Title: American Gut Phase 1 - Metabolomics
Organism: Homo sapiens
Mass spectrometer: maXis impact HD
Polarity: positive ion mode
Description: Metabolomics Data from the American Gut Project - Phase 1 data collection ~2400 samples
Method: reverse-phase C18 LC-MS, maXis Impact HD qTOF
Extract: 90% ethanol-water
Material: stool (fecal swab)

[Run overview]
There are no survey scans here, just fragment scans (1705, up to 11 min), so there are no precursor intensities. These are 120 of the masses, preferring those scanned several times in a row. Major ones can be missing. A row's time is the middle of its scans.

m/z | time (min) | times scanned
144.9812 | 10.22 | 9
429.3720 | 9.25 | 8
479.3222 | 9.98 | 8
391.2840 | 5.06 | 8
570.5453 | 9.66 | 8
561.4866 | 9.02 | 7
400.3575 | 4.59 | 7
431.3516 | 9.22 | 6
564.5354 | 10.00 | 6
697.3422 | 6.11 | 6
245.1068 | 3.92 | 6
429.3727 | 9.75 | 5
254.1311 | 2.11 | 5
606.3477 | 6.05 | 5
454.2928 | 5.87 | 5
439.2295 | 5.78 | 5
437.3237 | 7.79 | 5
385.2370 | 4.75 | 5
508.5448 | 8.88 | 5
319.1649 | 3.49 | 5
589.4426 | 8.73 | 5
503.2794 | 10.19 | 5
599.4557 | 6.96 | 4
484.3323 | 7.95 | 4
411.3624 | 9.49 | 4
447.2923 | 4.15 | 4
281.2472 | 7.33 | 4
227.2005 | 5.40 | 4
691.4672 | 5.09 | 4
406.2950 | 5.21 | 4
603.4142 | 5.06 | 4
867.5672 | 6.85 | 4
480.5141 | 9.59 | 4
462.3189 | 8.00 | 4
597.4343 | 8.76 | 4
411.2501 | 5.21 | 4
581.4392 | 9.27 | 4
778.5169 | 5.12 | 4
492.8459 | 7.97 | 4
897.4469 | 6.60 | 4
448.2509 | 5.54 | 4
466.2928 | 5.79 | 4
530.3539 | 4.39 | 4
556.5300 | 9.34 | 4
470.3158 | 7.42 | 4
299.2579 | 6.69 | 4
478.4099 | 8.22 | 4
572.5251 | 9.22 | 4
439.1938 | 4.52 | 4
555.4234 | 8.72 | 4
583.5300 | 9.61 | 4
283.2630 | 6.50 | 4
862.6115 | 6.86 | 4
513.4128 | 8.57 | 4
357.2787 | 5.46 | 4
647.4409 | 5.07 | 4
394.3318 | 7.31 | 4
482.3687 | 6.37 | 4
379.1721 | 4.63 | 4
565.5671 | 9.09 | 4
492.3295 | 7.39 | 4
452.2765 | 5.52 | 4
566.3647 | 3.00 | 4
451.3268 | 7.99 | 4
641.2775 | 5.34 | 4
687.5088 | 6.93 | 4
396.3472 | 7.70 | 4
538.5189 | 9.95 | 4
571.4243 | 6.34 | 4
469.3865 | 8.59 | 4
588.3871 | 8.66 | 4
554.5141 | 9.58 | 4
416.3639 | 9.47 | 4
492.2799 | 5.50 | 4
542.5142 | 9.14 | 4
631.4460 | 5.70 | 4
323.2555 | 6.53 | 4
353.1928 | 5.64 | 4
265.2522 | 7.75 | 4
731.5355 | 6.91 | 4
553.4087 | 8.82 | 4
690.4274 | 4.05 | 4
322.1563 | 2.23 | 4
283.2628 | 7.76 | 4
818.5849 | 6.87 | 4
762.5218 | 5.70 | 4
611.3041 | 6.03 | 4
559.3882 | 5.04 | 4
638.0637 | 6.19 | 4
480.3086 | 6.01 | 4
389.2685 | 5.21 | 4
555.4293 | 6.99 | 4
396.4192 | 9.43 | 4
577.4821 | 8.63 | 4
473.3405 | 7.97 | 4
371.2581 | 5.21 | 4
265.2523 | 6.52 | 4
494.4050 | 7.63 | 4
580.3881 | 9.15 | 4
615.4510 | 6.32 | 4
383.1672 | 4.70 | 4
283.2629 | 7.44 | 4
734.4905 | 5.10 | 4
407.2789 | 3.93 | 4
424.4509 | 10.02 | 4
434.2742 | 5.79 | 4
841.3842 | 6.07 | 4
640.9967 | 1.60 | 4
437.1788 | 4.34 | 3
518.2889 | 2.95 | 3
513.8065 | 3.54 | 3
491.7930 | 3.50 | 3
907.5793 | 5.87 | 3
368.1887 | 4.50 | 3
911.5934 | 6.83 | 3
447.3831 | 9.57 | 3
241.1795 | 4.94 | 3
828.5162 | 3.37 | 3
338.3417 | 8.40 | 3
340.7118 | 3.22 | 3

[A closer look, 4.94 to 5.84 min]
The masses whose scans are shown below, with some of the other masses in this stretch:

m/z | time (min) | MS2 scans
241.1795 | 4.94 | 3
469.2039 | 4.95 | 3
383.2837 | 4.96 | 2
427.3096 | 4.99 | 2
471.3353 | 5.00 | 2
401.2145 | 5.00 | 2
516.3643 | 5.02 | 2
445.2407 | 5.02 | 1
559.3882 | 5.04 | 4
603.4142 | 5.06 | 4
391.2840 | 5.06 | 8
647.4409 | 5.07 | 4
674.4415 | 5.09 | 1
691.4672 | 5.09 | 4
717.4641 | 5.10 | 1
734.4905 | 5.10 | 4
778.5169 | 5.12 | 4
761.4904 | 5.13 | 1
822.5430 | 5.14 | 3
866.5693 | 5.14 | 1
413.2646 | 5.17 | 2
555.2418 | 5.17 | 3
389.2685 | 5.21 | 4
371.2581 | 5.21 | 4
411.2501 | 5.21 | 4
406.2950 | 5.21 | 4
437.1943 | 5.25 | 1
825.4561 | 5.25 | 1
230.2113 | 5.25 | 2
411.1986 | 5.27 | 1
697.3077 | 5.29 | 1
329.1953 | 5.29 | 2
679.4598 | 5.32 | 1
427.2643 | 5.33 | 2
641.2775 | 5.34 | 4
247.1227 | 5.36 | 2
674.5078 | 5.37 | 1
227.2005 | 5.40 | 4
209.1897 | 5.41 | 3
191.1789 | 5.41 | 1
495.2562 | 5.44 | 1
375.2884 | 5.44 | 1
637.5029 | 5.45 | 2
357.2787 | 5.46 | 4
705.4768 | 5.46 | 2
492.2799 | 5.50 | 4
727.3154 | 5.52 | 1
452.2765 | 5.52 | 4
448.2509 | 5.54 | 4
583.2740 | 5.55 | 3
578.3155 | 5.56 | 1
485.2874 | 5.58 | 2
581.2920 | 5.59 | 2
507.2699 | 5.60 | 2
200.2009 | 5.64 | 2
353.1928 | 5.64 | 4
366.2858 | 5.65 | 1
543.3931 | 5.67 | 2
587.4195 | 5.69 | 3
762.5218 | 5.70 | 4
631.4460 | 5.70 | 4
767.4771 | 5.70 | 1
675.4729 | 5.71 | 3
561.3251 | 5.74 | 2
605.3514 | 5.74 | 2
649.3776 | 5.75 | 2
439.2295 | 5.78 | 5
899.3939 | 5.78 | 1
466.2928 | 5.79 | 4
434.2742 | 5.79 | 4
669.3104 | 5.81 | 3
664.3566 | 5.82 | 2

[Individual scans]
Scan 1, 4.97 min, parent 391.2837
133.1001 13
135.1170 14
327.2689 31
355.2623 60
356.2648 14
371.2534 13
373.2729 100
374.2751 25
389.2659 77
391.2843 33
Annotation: Ion formula C24H39O4+; adduct and structure open. Estimated probability 1.00. Likely class: Steroids and steroid derivatives.
Annotated peaks: 391.2843 = C24H39O4+ (precursor) | 373.2729 = C24H37O3+ (loss of H2O) | 355.2623 = C24H35O2+ (loss of 2 H2O) | 327.2689 = C23H35O+ (loss of CH2O2 + H2O) | 135.1170 = C10H15+ | 133.1001 = C10H13+

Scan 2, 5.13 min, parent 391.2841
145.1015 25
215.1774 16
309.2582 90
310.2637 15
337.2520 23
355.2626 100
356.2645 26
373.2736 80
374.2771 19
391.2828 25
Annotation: [M+H]+ of C24H38O4. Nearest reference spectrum 12-Ketolithocholic acid, C(CC(C)C1CCC2C3CCC4CC(O)CCC4(C)C3CC(=O)C12C)C(=O)O; the fit is partial, so an isomer is as likely. Class: Lipids and lipid-like molecules / Steroids and steroid derivatives.
Annotated peaks: 391.2828 = C24H39O4+ (precursor) | 373.2736 = C24H37O3+ (loss of H2O) | 355.2626 = C24H35O2+ (loss of 2 H2O) | 337.2520 = C24H33O+ (loss of 3 H2O) | 309.2582 = C23H33+ | 145.1015 = C11H13+

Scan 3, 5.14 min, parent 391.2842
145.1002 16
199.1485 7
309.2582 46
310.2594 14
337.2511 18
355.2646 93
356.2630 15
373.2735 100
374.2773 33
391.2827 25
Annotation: C24H38O4, [M+H]+: 12-Ketolithocholic acid or an isomer (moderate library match). CC(CCC(=O)O)C1CCC2C3CCC4CC(O)CCC4(C)C3CC(=O)C12C. (Steroids and steroid derivatives).
Annotated peaks: 391.2827 = C24H39O4+ (precursor) | 373.2735 = C24H37O3+ (loss of H2O) | 355.2646 = C24H35O2+ (loss of 2 H2O) | 337.2511 = C24H33O+ (loss of 3 H2O) | 309.2582 = C23H33+ | 199.1485 = C15H19+ | 145.1002 = C11H13+

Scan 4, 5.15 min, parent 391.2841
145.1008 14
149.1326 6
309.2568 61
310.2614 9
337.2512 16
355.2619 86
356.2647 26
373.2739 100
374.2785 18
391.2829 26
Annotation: Level 2: 12-Ketolithocholic acid | C24H38O4 | [M+H]+ | CC(CCC(=O)O)C1CCC2C3CCC4CC(O)CCC4(C)C3CC(=O)C12C Isomers are not excluded. (Lipids and lipid-like molecules > Steroids and steroid derivatives).
Annotated peaks: 391.2829 = C24H39O4+ (precursor) | 373.2739 = C24H37O3+ (loss of H2O) | 355.2619 = C24H35O2+ (loss of 2 H2O) | 337.2512 = C24H33O+ (loss of 3 H2O) | 309.2568 = C23H33+ | 149.1326 = C11H17+ | 145.1008 = C11H13+

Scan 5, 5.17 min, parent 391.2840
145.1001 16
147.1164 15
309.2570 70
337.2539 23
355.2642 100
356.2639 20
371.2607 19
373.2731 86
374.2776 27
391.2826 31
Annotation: [M+H]+ of C24H38O4. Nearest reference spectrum 12-Ketolithocholic acid, CC(CCC(=O)O)C1CCC2C3CCC4CC(O)CCC4(C)C3CC(=O)C12C; the fit is partial, so an isomer is as likely. (Lipids and lipid-like molecules > Steroids and steroid derivatives).
Annotated peaks: 391.2826 = C24H39O4+ (precursor) | 373.2731 = C24H37O3+ (loss of H2O) | 355.2642 = C24H35O2+ (loss of 2 H2O) | 337.2539 = C24H33O+ (loss of 3 H2O) | 309.2570 = C23H33+ | 145.1001 = C11H13+

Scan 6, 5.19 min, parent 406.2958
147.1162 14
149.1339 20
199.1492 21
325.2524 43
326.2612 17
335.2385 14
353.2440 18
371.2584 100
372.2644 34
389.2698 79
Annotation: Ion C24H40NO4+, likely [M+NH4]+ of C24H36O4; structure open. Estimated probability 0.96. Likely class: Steroids and steroid derivatives.
Candidates for C24H36O4 [M+NH4]+, with the chance of each: 3,12-Diketocholanic acid, CC(CCC(=O)O)C1CCC2C3CCC4CC(=O)CCC4(C)C3CC(=O)C12C, p=40% | 3,7-Diketocholanic acid, CC(CCC(=O)O)C1CCC2C3C(=O)CC4CC(=O)CCC4(C)C3CCC12C, p=3% | something else, p=57%
Annotated peaks: 389.2698 = C24H37O4+ (loss of NH3) | 371.2584 = C24H35O3+ (loss of H2O + NH3) | 326.2612 = C23H34O+• | 325.2524 = C23H33O+ | 147.1162 = C11H15+

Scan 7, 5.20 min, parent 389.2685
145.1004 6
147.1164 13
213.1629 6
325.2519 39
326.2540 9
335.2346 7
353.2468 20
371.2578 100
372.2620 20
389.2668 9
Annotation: Appears at about the same time as scan 6, and together they fit one molecule, C24H36O4, as [M+NH4]+ there and [M+H]+ here. The ion is then C24H37O4+.
Annotated peaks: 389.2668 = C24H37O4+ (precursor) | 371.2578 = C24H35O3+ (loss of H2O) | 353.2468 = C24H33O2+ (loss of 2 H2O) | 335.2346 = C24H31O+ (loss of 3 H2O) | 325.2519 = C23H33O+ (loss of CH2O2 + H2O) | 213.1629 = C16H21+ | 147.1164 = C11H15+ | 145.1004 = C11H13+

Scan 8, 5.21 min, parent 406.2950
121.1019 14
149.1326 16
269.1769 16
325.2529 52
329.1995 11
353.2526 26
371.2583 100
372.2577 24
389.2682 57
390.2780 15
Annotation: Ion C24H40NO4+, likely [M+NH4]+ of C24H36O4; structure open. Estimated probability 0.95. Likely class: Steroids and steroid derivatives.
Candidates for C24H36O4 [M+NH4]+, with the chance of each: 3,12-Diketocholanic acid, CC(CCC(=O)O)C1CCC2C3CCC4CC(=O)CCC4(C)C3CC(=O)C12C, p=40% | 3,7-Diketocholanic acid, CC(CCC(=O)O)C1CCC2C3C(=O)CC4CC(=O)CCC4(C)C3CCC12C, p=3% | something else, p=57%
Annotated peaks: 390.2780 = C24H38O4+• | 389.2682 = C24H37O4+ (loss of NH3) | 371.2583 = C24H35O3+ (loss of H2O + NH3) | 325.2529 = C23H33O+ | 149.1326 = C11H17+ | 121.1019 = C9H13+

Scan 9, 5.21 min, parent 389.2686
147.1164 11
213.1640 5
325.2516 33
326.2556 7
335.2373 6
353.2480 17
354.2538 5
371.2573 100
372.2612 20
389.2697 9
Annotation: Appears at about the same time as scan 6, and together they fit one molecule, C24H36O4, as [M+NH4]+ there and [M+H]+ here. The ion is then C24H37O4+.
Annotated peaks: 389.2697 = C24H37O4+ (precursor) | 371.2573 = C24H35O3+ (loss of H2O) | 353.2480 = C24H33O2+ (loss of 2 H2O) | 335.2373 = C24H31O+ (loss of 3 H2O) | 325.2516 = C23H33O+ (loss of CH2O2 + H2O) | 213.1640 = C16H21+ | 147.1164 = C11H15+

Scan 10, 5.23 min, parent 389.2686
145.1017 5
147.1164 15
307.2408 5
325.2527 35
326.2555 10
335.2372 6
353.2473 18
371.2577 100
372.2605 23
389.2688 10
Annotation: Appears at about the same time as scan 6, and together they fit one molecule, C24H36O4, as [M+NH4]+ there and [M+H]+ here. That would make the ion C24H37O4+.
Annotated peaks: 389.2688 = C24H37O4+ (precursor) | 371.2577 = C24H35O3+ (loss of H2O) | 353.2473 = C24H33O2+ (loss of 2 H2O) | 335.2372 = C24H31O+ (loss of 3 H2O) | 325.2527 = C23H33O+ (loss of CH2O2 + H2O) | 307.2408 = C23H31+ | 147.1164 = C11H15+ | 145.1017 = C11H13+

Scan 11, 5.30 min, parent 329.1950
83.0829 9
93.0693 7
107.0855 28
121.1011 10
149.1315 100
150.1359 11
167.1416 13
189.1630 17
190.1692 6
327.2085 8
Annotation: Ion C17H29O6+, likely [M+H]+ of C17H28O6; structure open. Estimated probability 0.79.
Annotated peaks: 189.1630 = C14H21+ | 149.1315 = C11H17+ | 121.1011 = C9H13+ | 107.0855 = C8H11+ | 93.0693 = C7H9+

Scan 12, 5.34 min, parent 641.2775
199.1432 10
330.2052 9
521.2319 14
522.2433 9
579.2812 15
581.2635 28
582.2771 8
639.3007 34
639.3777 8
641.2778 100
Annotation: Ion formula probably C29H46NaO14+. A better scan would help confirm this.

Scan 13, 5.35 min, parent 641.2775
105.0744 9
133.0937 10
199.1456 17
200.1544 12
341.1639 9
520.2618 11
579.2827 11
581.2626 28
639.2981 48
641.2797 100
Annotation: Ion formula probably C29H46NaO14+. A better scan would help confirm this.

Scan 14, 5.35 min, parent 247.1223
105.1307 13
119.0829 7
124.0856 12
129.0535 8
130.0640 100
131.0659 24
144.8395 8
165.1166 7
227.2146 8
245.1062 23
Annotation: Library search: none. Ranked ion formulas (unconfirmed): C17H15N2+, score 0.30.

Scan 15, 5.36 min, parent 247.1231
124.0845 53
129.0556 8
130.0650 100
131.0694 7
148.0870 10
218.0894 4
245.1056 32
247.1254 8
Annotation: [M+H]+ of C17H14N2; best candidate, uncertain: 3,3'-Diindolylmethane, c1ccc2c(Cc3c[nH]c4ccccc34)c[nH]c2c1. Estimated probability 0.68. Likely class: Indoles and derivatives.
Candidates for C17H14N2 [M+H]+, with the chance of each: 3,3'-Diindolylmethane, c1ccc2c(Cc3c[nH]c4ccccc34)c[nH]c2c1, p=68% | 4-(1H-indol-4-ylmethyl)-1H-indole, c1cc(Cc2cccc3[nH]ccc23)c2cc[nH]c2c1, p=5% | 1-(2H-isoindol-1-ylmethyl)-2H-isoindole, c1ccc2c(Cc3[nH]cc4ccccc34)[nH]cc2c1, p=4% | 2-(1H-indol-2-ylmethyl)-1H-indole, c1ccc2[nH]c(Cc3cc4ccccc4[nH]3)cc2c1, p=4% | 5-(1H-indol-5-ylmethyl)-1H-indole, c1cc2cc(Cc3ccc4[nH]ccc4c3)ccc2[nH]1, p=4% | something else, p=15%
Annotated peaks: 247.1254 = C17H15N2+ (precursor) | 130.0650 = C9H8N+

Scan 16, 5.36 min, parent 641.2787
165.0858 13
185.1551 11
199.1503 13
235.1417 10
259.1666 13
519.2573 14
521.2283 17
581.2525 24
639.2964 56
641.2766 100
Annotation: Ion formula probably C29H46NaO14+. A better scan would help confirm this.

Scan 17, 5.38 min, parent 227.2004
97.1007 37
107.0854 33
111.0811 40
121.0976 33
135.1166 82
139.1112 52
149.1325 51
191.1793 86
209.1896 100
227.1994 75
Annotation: Tentatively delta-Tetradecalactone, CCCCCCCCCC1CCCC(=O)O1 or a related isomer (C14H26O2, [M+H]+). Estimated probability 0.51.
Candidates for C14H26O2 [M+H]+, with the chance of each: delta-Tetradecalactone, CCCCCCCCCC1CCCC(=O)O1, p=36% | gamma-Tetradecalactone, CCCCCCCCCCC1CCC(=O)O1, p=7% | 8-heptyloxocan-2-one, CCCCCCCC1CCCCCC(=O)O1, p=4% | something else, p=53%
Annotated peaks: 227.1994 = C14H27O2+ (precursor) | 209.1896 = C14H25O+ (loss of H2O) | 191.1793 = C14H23+ (loss of 2 H2O) | 149.1325 = C11H17+ | 139.1112 = C9H15O+ (loss of C5H12O) | 111.0811 = C7H11O+ | 107.0854 = C8H11+ | 97.1007 = C7H13+

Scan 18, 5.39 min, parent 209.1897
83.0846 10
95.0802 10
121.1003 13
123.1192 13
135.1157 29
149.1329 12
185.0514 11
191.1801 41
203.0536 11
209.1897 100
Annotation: Appears at about the same time as scan 17, and the two masses fit one molecule, C14H26O2, as [M+H]+ there and [M+H-H2O]+ here. That would make the ion C14H25O+.
Annotated peaks: 209.1897 = C14H25O+ (precursor) | 191.1801 = C14H23+ (loss of H2O) | 149.1329 = C11H17+ (loss of C3H8O) | 135.1157 = C10H15+ (loss of C4H10O) | 121.1003 = C9H13+ (loss of C5H12O) | 83.0846 = C6H11+

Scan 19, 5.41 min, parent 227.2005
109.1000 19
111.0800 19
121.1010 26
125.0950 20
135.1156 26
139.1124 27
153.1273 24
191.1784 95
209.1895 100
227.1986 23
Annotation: Ion formula C14H27O2+; adduct and structure open. Estimated probability 1.00.
Annotated peaks: 227.1986 = C14H27O2+ (precursor) | 209.1895 = C14H25O+ (loss of H2O) | 191.1784 = C14H23+ (loss of 2 H2O) | 153.1273 = C10H17O+ (loss of C4H10O) | 139.1124 = C9H15O+ (loss of C5H12O) | 125.0950 = C8H13O+ | 121.1010 = C9H13+ | 111.0800 = C7H11O+ | 109.1000 = C8H13+

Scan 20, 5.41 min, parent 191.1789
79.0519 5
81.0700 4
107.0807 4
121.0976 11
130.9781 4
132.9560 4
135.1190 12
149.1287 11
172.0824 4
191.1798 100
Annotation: Appears at about the same time as scan 17, and together they fit one molecule, C14H26O2, as [M+H]+ there and [M+H-2H2O]+ here. That would make the ion C14H23+.

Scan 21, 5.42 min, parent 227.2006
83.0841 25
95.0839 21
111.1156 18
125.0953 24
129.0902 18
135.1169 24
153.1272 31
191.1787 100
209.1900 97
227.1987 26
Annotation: Tentatively delta-Tetradecalactone, CCCCCCCCCC1CCCC(=O)O1 or a related isomer (C14H26O2, [M+H]+). Estimated probability 0.51.
Candidates for C14H26O2 [M+H]+, with the chance of each: delta-Tetradecalactone, CCCCCCCCCC1CCCC(=O)O1, p=36% | gamma-Tetradecalactone, CCCCCCCCCCC1CCC(=O)O1, p=7% | 8-heptyloxocan-2-one, CCCCCCCC1CCCCCC(=O)O1, p=4% | something else, p=53%
Annotated peaks: 227.1987 = C14H27O2+ (precursor) | 209.1900 = C14H25O+ (loss of H2O) | 191.1787 = C14H23+ (loss of 2 H2O) | 153.1272 = C10H17O+ (loss of C4H10O) | 129.0902 = C7H13O2+ (loss of C7H14) | 125.0953 = C8H13O+

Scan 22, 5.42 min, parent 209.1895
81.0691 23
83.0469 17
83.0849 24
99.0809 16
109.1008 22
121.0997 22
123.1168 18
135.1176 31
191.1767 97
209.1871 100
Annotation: Comes out with scan 17, and the two masses fit one molecule, C14H26O2, as [M+H]+ there and [M+H-H2O]+ here. Without that clue: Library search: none. No formula scored well. Fragments with one fitting formula: 123.1168 C9H15+, 109.1008 C8H13+, 99.0809 C6H11O+, 83.0849 C6H11+, 81.0691 C6H9+.

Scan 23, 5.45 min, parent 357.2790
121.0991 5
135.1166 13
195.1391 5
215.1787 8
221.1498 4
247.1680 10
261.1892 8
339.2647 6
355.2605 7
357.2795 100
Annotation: Ion formula C24H37O2+; adduct and structure open.

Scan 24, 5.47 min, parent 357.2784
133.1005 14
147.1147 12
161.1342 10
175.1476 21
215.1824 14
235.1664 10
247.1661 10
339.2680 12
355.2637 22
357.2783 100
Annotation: Ion formula C24H37O2+; adduct and structure open.

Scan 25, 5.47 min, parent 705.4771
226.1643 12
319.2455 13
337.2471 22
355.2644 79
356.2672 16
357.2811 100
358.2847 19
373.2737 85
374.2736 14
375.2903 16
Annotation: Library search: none. No formula scored well.

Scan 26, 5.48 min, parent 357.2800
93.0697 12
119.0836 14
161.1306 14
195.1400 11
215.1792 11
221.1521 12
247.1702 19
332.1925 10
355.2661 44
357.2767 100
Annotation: Ion formula C24H37O2+; adduct and structure open. A better scan would help confirm this.

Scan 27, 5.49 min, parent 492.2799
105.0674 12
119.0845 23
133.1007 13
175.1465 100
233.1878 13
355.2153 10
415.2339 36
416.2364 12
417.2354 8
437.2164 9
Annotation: Ion formula C23H42NO10+; adduct and structure open. A better scan would help confirm this.

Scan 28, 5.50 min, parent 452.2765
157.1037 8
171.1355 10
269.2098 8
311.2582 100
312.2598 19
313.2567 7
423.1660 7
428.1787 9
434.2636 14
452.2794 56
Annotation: Level 3: LPE 16:1 | C21H42NO7P | [M+H]+.
Annotated peaks: 452.2794 = C21H43NO7P+ (precursor) | 434.2636 = C21H41NO6P+ (loss of H2O) | 311.2582 = C19H35O3+ | 269.2098 = C16H29O3+

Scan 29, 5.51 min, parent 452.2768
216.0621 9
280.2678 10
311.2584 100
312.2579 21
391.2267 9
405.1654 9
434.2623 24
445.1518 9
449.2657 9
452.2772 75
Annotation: Fragments are those of a lysophosphatidylethanolamine. Mass fits LPE 16:1, C21H42NO7P, as [M+H]+. Double-bond position and branching are not determined.
Annotated peaks: 452.2772 = C21H43NO7P+ (precursor) | 311.2584 = C19H35O3+ | 216.0621 = C5H15NO6P+

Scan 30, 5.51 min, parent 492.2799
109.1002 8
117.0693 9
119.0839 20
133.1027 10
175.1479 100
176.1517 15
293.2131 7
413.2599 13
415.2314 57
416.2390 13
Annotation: Ion C23H42NO10+, likely [M+NH4]+ of C23H38O10; structure open. Estimated probability 0.82. Likely class: Carboxylic acids and derivatives.
Candidates for C23H38O10 [M+NH4]+, with the chance of each: (4,6,7,9-tetraacetyloxy-5-propyldecan-2-yl) acetate, CCCC(C(CC(C)OC(C)=O)OC(C)=O)C(OC(C)=O)C(CC(C)OC(C)=O)OC(C)=O, p=9% | CCCC(CC(CC(CC(CC(C)OC(C)=O)OC(C)=O)OC(C)=O)OC(C)=O)OC(C)=O (in silico), p=5% | something else, p=86%
Annotated peaks: 416.2390 = C21H36O8+• | 415.2314 = C21H35O8+ (loss of C2H7NO2) | 175.1479 = C13H19+ | 117.0693 = C9H9+ | 109.1002 = C8H13+

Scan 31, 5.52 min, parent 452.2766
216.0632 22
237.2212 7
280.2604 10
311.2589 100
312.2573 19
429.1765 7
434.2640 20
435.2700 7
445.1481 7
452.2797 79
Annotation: Lipid: LPE 16:1 (C21H42NO7P, [M+H]+). Double-bond position and branching are not determined.
Annotated peaks: 452.2797 = C21H43NO7P+ (precursor) | 434.2640 = C21H41NO6P+ (loss of H2O) | 311.2589 = C19H35O3+ | 237.2212 = C16H29O+ | 216.0632 = C5H15NO6P+

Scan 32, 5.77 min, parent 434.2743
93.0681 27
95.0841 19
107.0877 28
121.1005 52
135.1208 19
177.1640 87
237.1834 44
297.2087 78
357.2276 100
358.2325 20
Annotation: Ion formula C21H40NO8+; adduct and structure open. Estimated probability 1.00. Likely class: Carboxylic acids and derivatives.
Annotated peaks: 357.2276 = C19H33O6+ (loss of C2H7NO2) | 297.2087 = C20H27NO+• | 237.1834 = C15H25O2+ | 177.1640 = C13H21+ | 121.1005 = C9H13+

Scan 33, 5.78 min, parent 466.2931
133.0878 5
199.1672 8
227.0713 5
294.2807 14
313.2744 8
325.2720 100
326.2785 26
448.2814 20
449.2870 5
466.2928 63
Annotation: LPE 17:1, C22H44NO7P, [M+H]+; lysophosphatidylethanolamine by its class-specific fragments.
Annotated peaks: 466.2928 = C22H45NO7P+ (precursor) | 448.2814 = C22H43NO6P+ (loss of H2O) | 325.2720 = C20H37O3+ | 313.2744 = C19H37O3+

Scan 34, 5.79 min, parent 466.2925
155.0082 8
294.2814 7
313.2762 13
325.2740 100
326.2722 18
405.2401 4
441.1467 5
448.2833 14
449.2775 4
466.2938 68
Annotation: [M+H]+ of LPE 17:1, C22H44NO7P (rule-based lipid annotation).
Annotated peaks: 466.2938 = C22H45NO7P+ (precursor) | 448.2833 = C22H43NO6P+ (loss of H2O) | 405.2401 = C20H38O6P+ (loss of C2H7NO) | 325.2740 = C20H37O3+

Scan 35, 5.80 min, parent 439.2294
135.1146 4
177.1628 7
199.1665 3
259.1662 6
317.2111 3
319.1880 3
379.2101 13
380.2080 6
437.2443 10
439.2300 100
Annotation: Ion C21H36NaO8+, likely [M+Na]+ of C21H36O8; structure open. Estimated probability 0.93. Likely class: Carboxylic acids and derivatives.
Annotated peaks: 439.2300 = C21H36NaO8+ (precursor) | 317.2111 = C20H29O3+ | 259.1662 = C15H24NaO2+ | 177.1628 = C13H21+

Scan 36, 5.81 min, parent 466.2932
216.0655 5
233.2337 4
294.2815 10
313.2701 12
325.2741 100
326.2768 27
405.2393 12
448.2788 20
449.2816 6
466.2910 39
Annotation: Fragments are those of a lysophosphatidylethanolamine. Mass fits LPE 17:1, C22H44NO7P, as [M+H]+. Double-bond position and branching are not determined.
Annotated peaks: 466.2910 = C22H45NO7P+ (precursor) | 448.2788 = C22H43NO6P+ (loss of H2O) | 405.2393 = C20H38O6P+ (loss of C2H7NO) | 325.2741 = C20H37O3+

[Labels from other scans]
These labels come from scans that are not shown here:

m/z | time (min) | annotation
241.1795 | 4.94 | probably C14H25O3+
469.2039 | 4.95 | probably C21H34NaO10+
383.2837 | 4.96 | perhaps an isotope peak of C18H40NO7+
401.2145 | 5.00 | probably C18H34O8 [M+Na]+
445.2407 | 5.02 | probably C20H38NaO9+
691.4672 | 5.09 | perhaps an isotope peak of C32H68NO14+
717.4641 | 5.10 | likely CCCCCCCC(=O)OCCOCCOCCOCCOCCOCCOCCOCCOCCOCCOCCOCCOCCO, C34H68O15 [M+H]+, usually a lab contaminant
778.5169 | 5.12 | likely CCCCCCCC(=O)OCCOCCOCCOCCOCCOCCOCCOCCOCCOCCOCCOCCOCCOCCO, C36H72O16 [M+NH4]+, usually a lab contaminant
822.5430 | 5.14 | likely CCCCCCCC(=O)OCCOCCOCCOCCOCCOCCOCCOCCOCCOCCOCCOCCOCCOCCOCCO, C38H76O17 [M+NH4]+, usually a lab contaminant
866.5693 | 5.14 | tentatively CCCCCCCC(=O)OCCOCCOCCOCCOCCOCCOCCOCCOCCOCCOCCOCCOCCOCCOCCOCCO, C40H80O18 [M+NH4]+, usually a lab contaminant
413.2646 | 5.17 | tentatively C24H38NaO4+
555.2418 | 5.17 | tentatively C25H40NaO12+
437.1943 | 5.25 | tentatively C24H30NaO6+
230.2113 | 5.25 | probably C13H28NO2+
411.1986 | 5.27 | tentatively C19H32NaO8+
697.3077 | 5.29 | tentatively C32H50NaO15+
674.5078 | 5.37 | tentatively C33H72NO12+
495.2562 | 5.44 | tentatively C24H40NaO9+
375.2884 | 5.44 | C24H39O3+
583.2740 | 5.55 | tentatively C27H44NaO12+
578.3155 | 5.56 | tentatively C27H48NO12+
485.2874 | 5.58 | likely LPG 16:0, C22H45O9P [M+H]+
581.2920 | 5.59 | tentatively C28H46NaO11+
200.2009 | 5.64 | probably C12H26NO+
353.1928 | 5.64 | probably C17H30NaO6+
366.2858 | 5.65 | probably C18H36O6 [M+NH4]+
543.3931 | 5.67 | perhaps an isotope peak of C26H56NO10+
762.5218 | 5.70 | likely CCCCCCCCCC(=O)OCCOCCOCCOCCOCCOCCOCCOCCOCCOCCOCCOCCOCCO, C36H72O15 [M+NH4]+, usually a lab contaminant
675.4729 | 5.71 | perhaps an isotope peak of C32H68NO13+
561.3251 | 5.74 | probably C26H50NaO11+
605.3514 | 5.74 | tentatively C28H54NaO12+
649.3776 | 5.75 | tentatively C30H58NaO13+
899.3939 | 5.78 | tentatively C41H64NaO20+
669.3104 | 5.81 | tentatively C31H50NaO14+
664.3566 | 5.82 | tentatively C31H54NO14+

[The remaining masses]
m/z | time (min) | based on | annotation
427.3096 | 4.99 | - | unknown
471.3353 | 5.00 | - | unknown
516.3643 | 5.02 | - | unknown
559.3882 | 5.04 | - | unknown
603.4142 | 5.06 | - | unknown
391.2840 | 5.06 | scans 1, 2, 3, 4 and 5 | putatively 12-Ketolithocholic acid, C24H38O4 [M+H]+
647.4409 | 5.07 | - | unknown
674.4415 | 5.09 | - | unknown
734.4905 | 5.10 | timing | probably [M+NH4]+ of the molecule that gives 717.4641 (C34H68O15), usually a lab contaminant
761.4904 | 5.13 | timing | probably [M+H]+ of the molecule that gives 778.5169 (C36H72O16), usually a lab contaminant
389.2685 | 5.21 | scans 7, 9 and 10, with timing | probably [M+H]+ of the molecule that gives 406.2950 (C24H36O4)
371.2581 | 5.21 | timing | probably [M+H-H2O]+ of the molecule that gives 406.2950 (C24H36O4)
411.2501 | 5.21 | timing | probably [M+Na]+ of the molecule that gives 406.2950 (C24H36O4)
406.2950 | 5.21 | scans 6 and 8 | probably C24H36O4 [M+NH4]+
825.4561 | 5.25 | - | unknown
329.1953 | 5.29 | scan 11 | probably C17H28O6 [M+H]+
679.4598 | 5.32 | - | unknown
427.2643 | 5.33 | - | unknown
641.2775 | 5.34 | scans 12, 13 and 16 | tentatively C29H46NaO14+
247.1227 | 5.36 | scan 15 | tentatively 3,3'-Diindolylmethane, C17H14N2 [M+H]+
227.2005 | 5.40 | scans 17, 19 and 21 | tentatively delta-Tetradecalactone or an isomer, C14H26O2 [M+H]+
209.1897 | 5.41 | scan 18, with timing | probably [M+H-H2O]+ of the molecule that gives 227.2005 (tentatively delta-Tetradecalactone or an isomer)
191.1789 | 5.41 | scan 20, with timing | probably [M+H-2H2O]+ of the molecule that gives 227.2005 (tentatively delta-Tetradecalactone or an isomer)
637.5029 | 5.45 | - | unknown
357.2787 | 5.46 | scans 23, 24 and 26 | probably C24H37O2+
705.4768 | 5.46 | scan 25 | unknown
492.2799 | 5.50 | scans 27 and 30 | probably C23H38O10 [M+NH4]+
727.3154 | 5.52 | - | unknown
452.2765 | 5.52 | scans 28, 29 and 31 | LPE 16:1, C21H42NO7P [M+H]+
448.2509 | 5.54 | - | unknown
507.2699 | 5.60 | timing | probably [M+Na]+ of the molecule that gives 485.2874 (likely LPG 16:0)
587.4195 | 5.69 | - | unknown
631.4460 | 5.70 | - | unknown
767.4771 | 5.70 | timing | probably [M+Na]+ of the molecule that gives 762.5218 (C36H72O15), usually a lab contaminant
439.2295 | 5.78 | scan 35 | probably C21H36O8 [M+Na]+
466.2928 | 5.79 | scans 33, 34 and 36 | LPE 17:1, C22H44NO7P [M+H]+
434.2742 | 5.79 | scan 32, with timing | probably [M+NH4]+ of the molecule that gives 439.2295 (C21H36O8)

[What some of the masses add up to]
- At 5.10 min, 2 masses probably come from one molecule, likely CCCCCCCC(=O)OCCOCCOCCOCCOCCOCCOCCOCCOCCOCCOCCOCCOCCO (C34H68O15), usually a lab contaminant: 717.4641 [M+H]+ and 734.4905 [M+NH4]+.
- At 5.12 min, 2 masses probably come from one molecule, likely CCCCCCCC(=O)OCCOCCOCCOCCOCCOCCOCCOCCOCCOCCOCCOCCOCCOCCO (C36H72O16), usually a lab contaminant: 778.5169 [M+NH4]+ and 761.4904 [M+H]+.
- At 5.21 min, 4 masses probably come from one molecule, C24H36O4: 406.2950 [M+NH4]+, 389.2685 [M+H]+, 411.2501 [M+Na]+ and 371.2581 [M+H-H2O]+.
- At 5.40 min, 3 masses probably come from one molecule, tentatively delta-Tetradecalactone or an isomer (C14H26O2): 227.2005 [M+H]+, 209.1897 [M+H-H2O]+ and 191.1789 [M+H-2H2O]+.
- At 5.58 min, 2 masses probably come from one molecule, likely LPG 16:0 (C22H45O9P): 485.2874 [M+H]+ and 507.2699 [M+Na]+.
- At 5.70 min, 2 masses probably come from one molecule, likely CCCCCCCCCC(=O)OCCOCCOCCOCCOCCOCCOCCOCCOCCOCCOCCOCCOCCO (C36H72O15), usually a lab contaminant: 762.5218 [M+NH4]+ and 767.4771 [M+Na]+.
- At 5.78 min, 2 masses probably come from one molecule, C21H36O8: 439.2295 [M+Na]+ and 434.2742 [M+NH4]+.